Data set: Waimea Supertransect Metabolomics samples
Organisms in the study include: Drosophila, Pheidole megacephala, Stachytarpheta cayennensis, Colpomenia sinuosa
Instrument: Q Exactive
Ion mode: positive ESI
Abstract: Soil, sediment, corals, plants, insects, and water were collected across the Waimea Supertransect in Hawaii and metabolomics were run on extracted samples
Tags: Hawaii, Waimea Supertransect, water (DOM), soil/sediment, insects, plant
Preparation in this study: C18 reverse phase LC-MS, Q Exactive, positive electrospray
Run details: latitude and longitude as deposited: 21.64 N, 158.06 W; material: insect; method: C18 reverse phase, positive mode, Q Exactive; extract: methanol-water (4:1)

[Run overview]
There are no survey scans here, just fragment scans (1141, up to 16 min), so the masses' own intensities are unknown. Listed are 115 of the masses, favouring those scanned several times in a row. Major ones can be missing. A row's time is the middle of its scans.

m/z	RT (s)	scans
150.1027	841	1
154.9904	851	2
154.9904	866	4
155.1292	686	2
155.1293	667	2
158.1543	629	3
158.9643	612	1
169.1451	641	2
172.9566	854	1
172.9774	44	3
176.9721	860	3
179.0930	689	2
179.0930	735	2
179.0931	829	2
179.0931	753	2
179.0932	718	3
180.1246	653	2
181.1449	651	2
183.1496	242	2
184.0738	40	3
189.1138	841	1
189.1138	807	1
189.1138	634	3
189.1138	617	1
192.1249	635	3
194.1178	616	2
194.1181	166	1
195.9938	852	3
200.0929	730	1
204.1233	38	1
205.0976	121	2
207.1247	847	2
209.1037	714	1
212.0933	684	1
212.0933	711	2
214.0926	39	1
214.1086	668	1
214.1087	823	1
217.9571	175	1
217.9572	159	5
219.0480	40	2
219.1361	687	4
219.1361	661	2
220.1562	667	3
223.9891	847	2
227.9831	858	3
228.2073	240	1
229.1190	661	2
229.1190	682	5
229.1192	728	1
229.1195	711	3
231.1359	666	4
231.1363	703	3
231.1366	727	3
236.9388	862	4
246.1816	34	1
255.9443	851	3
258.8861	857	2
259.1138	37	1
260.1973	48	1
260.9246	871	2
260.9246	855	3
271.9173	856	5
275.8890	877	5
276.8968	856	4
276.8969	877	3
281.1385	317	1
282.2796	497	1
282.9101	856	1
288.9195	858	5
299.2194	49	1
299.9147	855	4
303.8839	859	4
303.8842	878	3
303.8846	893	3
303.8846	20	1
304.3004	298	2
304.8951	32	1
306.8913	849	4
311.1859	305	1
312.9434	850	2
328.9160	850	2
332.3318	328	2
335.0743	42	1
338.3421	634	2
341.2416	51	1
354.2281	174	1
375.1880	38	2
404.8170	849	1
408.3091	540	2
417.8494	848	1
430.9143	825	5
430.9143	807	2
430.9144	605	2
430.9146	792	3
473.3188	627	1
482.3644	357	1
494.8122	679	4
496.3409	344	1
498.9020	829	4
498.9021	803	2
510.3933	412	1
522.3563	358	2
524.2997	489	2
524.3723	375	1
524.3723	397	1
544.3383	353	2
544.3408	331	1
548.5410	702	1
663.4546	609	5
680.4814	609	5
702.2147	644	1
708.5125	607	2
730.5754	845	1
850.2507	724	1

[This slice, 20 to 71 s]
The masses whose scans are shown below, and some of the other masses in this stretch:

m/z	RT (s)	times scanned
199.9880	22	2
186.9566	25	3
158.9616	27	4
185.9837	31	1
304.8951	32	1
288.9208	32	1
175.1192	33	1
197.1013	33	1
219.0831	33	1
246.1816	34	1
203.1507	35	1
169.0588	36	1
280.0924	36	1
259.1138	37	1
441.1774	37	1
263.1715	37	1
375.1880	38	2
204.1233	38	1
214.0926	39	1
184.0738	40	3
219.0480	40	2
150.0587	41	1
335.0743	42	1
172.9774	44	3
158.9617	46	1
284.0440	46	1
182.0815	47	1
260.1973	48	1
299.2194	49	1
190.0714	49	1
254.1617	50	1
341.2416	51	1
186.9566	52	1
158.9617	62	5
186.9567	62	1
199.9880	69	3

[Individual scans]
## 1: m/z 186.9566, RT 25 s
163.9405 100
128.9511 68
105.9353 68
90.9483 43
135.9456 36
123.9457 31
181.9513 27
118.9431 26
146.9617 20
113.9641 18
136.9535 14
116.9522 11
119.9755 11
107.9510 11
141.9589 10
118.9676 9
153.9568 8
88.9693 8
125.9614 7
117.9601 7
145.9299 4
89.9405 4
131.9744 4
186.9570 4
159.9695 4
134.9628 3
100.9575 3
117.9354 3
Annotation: Likely inorganic or metal-containing ion.

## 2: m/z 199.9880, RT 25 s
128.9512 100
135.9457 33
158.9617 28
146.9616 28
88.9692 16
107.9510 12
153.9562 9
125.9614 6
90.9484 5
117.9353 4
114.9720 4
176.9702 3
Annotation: Likely inorganic or metal-containing ion.

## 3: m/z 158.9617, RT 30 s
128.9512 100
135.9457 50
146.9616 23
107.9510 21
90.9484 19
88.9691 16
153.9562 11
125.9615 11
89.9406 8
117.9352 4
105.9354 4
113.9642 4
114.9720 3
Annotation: Likely salt cluster ion.

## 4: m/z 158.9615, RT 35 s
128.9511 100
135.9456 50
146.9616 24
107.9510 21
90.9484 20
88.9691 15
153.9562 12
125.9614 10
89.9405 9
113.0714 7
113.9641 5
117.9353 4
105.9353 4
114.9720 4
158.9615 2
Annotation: Likely salt cluster ion.

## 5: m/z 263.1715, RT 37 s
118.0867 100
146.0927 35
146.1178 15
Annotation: Candidate ion formulas, none certain: C10H23N4O4+, score 0.52. If right, neutral C10H22N4O4, [M+H]+. Under C10H23N4O4+: fragments: 146.1178 C7H16NO2+, 146.0927 C5H12N3O2+, 118.0867 C5H12NO2+. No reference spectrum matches.

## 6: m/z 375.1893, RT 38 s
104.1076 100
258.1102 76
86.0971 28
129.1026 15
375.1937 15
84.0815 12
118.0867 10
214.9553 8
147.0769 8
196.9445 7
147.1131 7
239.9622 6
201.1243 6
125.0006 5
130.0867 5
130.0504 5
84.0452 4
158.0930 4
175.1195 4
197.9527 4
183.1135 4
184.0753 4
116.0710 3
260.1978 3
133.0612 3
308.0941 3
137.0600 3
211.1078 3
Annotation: Best ion formula, uncertain: C20H27N2O5+.
Peak assignments: 84.0452 C4H6NO+; 84.0815 C5H10N+; 86.0971 C5H12N+; 104.1076 C5H14NO+; 118.0867 C5H12NO2+; 129.1026 C6H13N2O+; 130.0504 C5H8NO3+; 130.0867 C6H12NO2+; 147.0769 C5H11N2O3+; 147.1131 C6H15N2O2+; 201.1243 C9H17N2O3+; 375.1937 C20H27N2O5+ precursor

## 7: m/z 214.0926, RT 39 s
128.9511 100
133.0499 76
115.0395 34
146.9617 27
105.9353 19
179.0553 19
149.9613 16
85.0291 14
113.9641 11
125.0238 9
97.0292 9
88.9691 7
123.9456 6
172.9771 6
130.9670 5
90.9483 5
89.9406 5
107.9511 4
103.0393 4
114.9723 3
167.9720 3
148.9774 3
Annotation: Composition C6H16NO7+; not identified further. Some main peaks are unassigned, so the spectrum may be mixed.

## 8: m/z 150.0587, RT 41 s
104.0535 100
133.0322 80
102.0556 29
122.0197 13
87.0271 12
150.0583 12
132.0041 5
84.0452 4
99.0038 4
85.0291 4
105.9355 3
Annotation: Best structure, with high confidence: Methionine, CSCCC(N)C(=O)O (C5H11NO2S, [M+H]+). Likely class: Carboxylic acids and derivatives.
Chance of each structure for C5H11NO2S [M+H]+: Methionine, CSCCC(N)C(=O)O 91%; not listed 9%
Peak assignments: 87.0271 C4H7S+ (CH5NO2 lost); 102.0556 C4H8NO2+ (CH4S lost); 104.0535 C4H10NS+ (CH2O2 lost); 133.0322 C5H9O2S+ (NH3 lost); 150.0583 C5H12NO2S+ precursor

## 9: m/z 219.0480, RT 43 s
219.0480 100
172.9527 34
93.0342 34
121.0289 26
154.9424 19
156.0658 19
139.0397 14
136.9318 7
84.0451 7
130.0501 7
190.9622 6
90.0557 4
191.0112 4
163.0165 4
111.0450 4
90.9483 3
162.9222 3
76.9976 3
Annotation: Likely inorganic or metal-containing ion. A better scan would help confirm this.

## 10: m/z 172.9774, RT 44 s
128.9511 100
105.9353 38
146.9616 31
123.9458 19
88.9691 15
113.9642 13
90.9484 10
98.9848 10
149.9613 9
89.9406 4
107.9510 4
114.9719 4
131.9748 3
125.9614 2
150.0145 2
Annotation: Likely inorganic or metal-containing ion.

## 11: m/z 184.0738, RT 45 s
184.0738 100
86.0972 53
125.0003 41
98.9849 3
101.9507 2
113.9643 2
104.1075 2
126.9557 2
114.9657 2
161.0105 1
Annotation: Best structure, with high confidence: Phosphocholine, C[N+](C)(C)CCOP(=O)([O-])O (C5H15NO4P, [M]+).
Chance of each structure for C5H14NO4P [M]+: Phosphocholine, C[N+](C)(C)CCOP(=O)([O-])O 95%; not listed 5%
Peak assignments: 86.0972 C5H12N+ (H3PO4 lost); 98.9849 H4O4P+ (C5H11N lost); 125.0003 C2H6O4P+ (C3H9N lost); 184.0738 C5H15NO4P+ precursor

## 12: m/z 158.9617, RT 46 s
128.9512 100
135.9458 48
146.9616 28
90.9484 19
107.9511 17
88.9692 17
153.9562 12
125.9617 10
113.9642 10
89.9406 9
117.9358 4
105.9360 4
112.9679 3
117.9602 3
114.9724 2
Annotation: Likely salt cluster ion.

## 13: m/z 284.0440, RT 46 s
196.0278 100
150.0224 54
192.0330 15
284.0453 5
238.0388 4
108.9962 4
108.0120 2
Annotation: Likely formula C8H13NO8S ([M+H]+, ion C8H14NO8S+).
Peak assignments: 150.0224 C4H8NO3S+; 192.0330 C6H10NO4S+ (C2H4O4 lost); 196.0278 C5H10NO5S+ (C3H4O3 lost); 238.0388 C7H12NO6S+ (CH2O2 lost); 284.0453 C8H14NO8S+ precursor

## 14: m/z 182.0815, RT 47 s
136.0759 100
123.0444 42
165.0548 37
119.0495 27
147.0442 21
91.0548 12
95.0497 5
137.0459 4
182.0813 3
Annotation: Level 2: Tyrosine | C9H11NO3 | [M+H]+ | NC(Cc1ccc(O)cc1)C(=O)O.
Peak assignments: 91.0548 C7H7+ (C2H5NO3 lost); 95.0497 C6H7O+ (C3H5NO2 lost); 119.0495 C8H7O+ (CH5NO2 lost); 123.0444 C7H7O2+ (C2H5NO lost); 136.0759 C8H10NO+ (CH2O2 lost); 147.0442 C9H7O2+ (H2O + NH3 lost); 165.0548 C9H9O3+ (NH3 lost); 182.0813 C9H12NO3+ precursor

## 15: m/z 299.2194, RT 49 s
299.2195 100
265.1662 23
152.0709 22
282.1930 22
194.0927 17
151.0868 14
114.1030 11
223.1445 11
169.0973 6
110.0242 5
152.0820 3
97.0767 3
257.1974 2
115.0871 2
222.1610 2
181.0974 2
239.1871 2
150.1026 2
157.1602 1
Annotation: Likely formula C13H26N6O2 ([M+H]+, ion C13H27N6O2+). Likely class: Carboxylic acids and derivatives.
Chance of each structure for C13H26N6O2 [M+H]+: N=C(N)NCCCCNC(=O)C=CC(=O)NCCCCN (in silico) 22%; not listed 78%
Peak assignments: 97.0767 C5H9N2+; 110.0242 C5H4NO2+; 114.1030 C5H12N3+; 115.0871 C5H11N2O+; 150.1026 C8H12N3+; 151.0868 C8H11N2O+; 152.0709 C8H10NO2+; 152.0820 C7H10N3O+; 169.0973 C8H13N2O2+; 181.0974 C9H13N2O2+; 222.1610 C12H20N3O+ (CH7N3O lost); 239.1871 C12H23N4O+ (CH4N2O lost); 299.2195 C13H27N6O2+ precursor

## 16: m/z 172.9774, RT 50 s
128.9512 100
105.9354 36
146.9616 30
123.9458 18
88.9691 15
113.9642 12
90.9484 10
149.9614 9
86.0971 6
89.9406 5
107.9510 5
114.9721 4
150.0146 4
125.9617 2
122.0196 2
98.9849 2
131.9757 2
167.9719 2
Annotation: Likely inorganic or metal-containing ion.

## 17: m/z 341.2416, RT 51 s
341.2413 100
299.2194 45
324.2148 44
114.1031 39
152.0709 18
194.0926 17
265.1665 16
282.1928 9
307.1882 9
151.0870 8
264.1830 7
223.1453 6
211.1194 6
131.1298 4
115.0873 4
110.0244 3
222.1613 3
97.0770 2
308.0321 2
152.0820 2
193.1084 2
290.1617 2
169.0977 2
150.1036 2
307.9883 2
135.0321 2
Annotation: Likely formula C14H28N8O2 ([M+H]+, ion C14H29N8O2+).
Peak assignments: 97.0770 C5H9N2+; 110.0244 C5H4NO2+; 114.1031 C5H12N3+; 115.0873 C5H11N2O+; 131.1298 C5H15N4+; 151.0870 C8H11N2O+; 152.0709 C8H10NO2+; 152.0820 C7H10N3O+; 169.0977 C8H13N2O2+; 194.0926 C9H12N3O2+; 211.1194 C9H15N4O2+; 264.1830 C13H22N5O+ (CH7N3O lost); 282.1928 C11H22N8O+•; 341.2413 C14H29N8O2+ precursor

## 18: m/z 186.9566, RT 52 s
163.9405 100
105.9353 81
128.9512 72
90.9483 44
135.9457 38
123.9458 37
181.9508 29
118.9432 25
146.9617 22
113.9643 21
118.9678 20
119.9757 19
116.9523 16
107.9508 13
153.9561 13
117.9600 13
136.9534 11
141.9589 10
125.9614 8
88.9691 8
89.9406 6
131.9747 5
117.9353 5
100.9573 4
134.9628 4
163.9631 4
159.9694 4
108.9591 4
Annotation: Likely inorganic or metal-containing ion.

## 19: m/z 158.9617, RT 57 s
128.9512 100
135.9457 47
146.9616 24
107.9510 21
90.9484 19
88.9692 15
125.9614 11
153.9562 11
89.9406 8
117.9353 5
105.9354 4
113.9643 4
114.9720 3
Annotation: Likely salt cluster ion.

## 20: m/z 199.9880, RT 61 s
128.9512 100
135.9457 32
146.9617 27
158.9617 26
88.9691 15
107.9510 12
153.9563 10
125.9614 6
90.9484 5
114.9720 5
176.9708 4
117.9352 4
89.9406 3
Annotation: Likely inorganic or metal-containing ion.

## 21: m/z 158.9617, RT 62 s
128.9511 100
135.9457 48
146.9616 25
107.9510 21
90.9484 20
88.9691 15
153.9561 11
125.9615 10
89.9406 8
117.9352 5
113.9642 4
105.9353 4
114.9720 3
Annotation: Likely salt cluster ion.

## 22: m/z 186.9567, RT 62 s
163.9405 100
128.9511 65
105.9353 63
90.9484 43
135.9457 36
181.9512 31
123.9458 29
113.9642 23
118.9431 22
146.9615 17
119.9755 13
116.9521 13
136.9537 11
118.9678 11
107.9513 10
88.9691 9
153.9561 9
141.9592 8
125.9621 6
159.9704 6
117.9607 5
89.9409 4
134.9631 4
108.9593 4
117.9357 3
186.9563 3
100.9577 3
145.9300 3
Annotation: Likely inorganic or metal-containing ion.

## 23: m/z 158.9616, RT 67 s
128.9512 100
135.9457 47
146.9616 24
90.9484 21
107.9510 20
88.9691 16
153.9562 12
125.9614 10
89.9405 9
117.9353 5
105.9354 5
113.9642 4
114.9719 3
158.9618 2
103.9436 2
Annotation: Likely salt cluster ion.

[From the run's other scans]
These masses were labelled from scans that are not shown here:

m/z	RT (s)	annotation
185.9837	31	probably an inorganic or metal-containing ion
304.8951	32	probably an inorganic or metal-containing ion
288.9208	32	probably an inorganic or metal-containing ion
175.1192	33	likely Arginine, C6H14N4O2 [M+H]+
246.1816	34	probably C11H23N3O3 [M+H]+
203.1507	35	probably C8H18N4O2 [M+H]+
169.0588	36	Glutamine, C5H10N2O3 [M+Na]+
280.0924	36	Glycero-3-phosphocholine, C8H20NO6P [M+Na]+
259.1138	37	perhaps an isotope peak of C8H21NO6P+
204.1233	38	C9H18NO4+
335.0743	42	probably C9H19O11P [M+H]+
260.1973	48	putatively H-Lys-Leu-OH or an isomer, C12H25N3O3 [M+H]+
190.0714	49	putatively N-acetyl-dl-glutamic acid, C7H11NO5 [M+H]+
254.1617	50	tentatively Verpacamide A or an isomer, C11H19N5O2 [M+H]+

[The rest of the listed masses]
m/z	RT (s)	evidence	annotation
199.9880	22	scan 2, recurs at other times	probably an inorganic or metal-containing ion (perhaps background, or a peak's tail)
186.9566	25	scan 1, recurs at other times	probably an inorganic or metal-containing ion (perhaps background, or a peak's tail)
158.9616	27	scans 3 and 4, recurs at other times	probably a salt cluster ion (perhaps background, or a peak's tail)
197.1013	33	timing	probably [M+Na]+ of the molecule that gives 175.1192 (likely Arginine)
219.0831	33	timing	probably [M+2Na-H]+ of the molecule that gives 175.1192 (likely Arginine)
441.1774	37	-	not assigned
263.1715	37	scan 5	not assigned
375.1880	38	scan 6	tentatively C20H27N2O5+
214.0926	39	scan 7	probably C6H16NO7+ (the spectrum may be mixed)
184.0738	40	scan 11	Phosphocholine, C5H15NO4P [M]+
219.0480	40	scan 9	probably an inorganic or metal-containing ion
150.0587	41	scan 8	Methionine, C5H11NO2S [M+H]+
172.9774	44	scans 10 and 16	probably an inorganic or metal-containing ion
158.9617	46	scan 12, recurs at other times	probably a salt cluster ion (perhaps background, or a peak's tail)
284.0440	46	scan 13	probably C8H13NO8S [M+H]+
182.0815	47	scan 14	putatively Tyrosine, C9H11NO3 [M+H]+
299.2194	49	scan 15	probably C13H26N6O2 [M+H]+
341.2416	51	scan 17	probably C14H28N8O2 [M+H]+
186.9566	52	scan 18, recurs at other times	probably an inorganic or metal-containing ion (perhaps background, or a peak's tail)
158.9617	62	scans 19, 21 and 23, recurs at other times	probably a salt cluster ion (perhaps background, or a peak's tail)
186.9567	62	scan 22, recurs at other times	probably an inorganic or metal-containing ion (perhaps background, or a peak's tail)
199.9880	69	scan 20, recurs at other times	probably an inorganic or metal-containing ion (perhaps background, or a peak's tail)

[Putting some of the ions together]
- At 33 s, 3 masses probably come from one molecule, likely Arginine (C6H14N4O2): 175.1192 [M+H]+, 197.1013 [M+Na]+ and 219.0831 [M+2Na-H]+.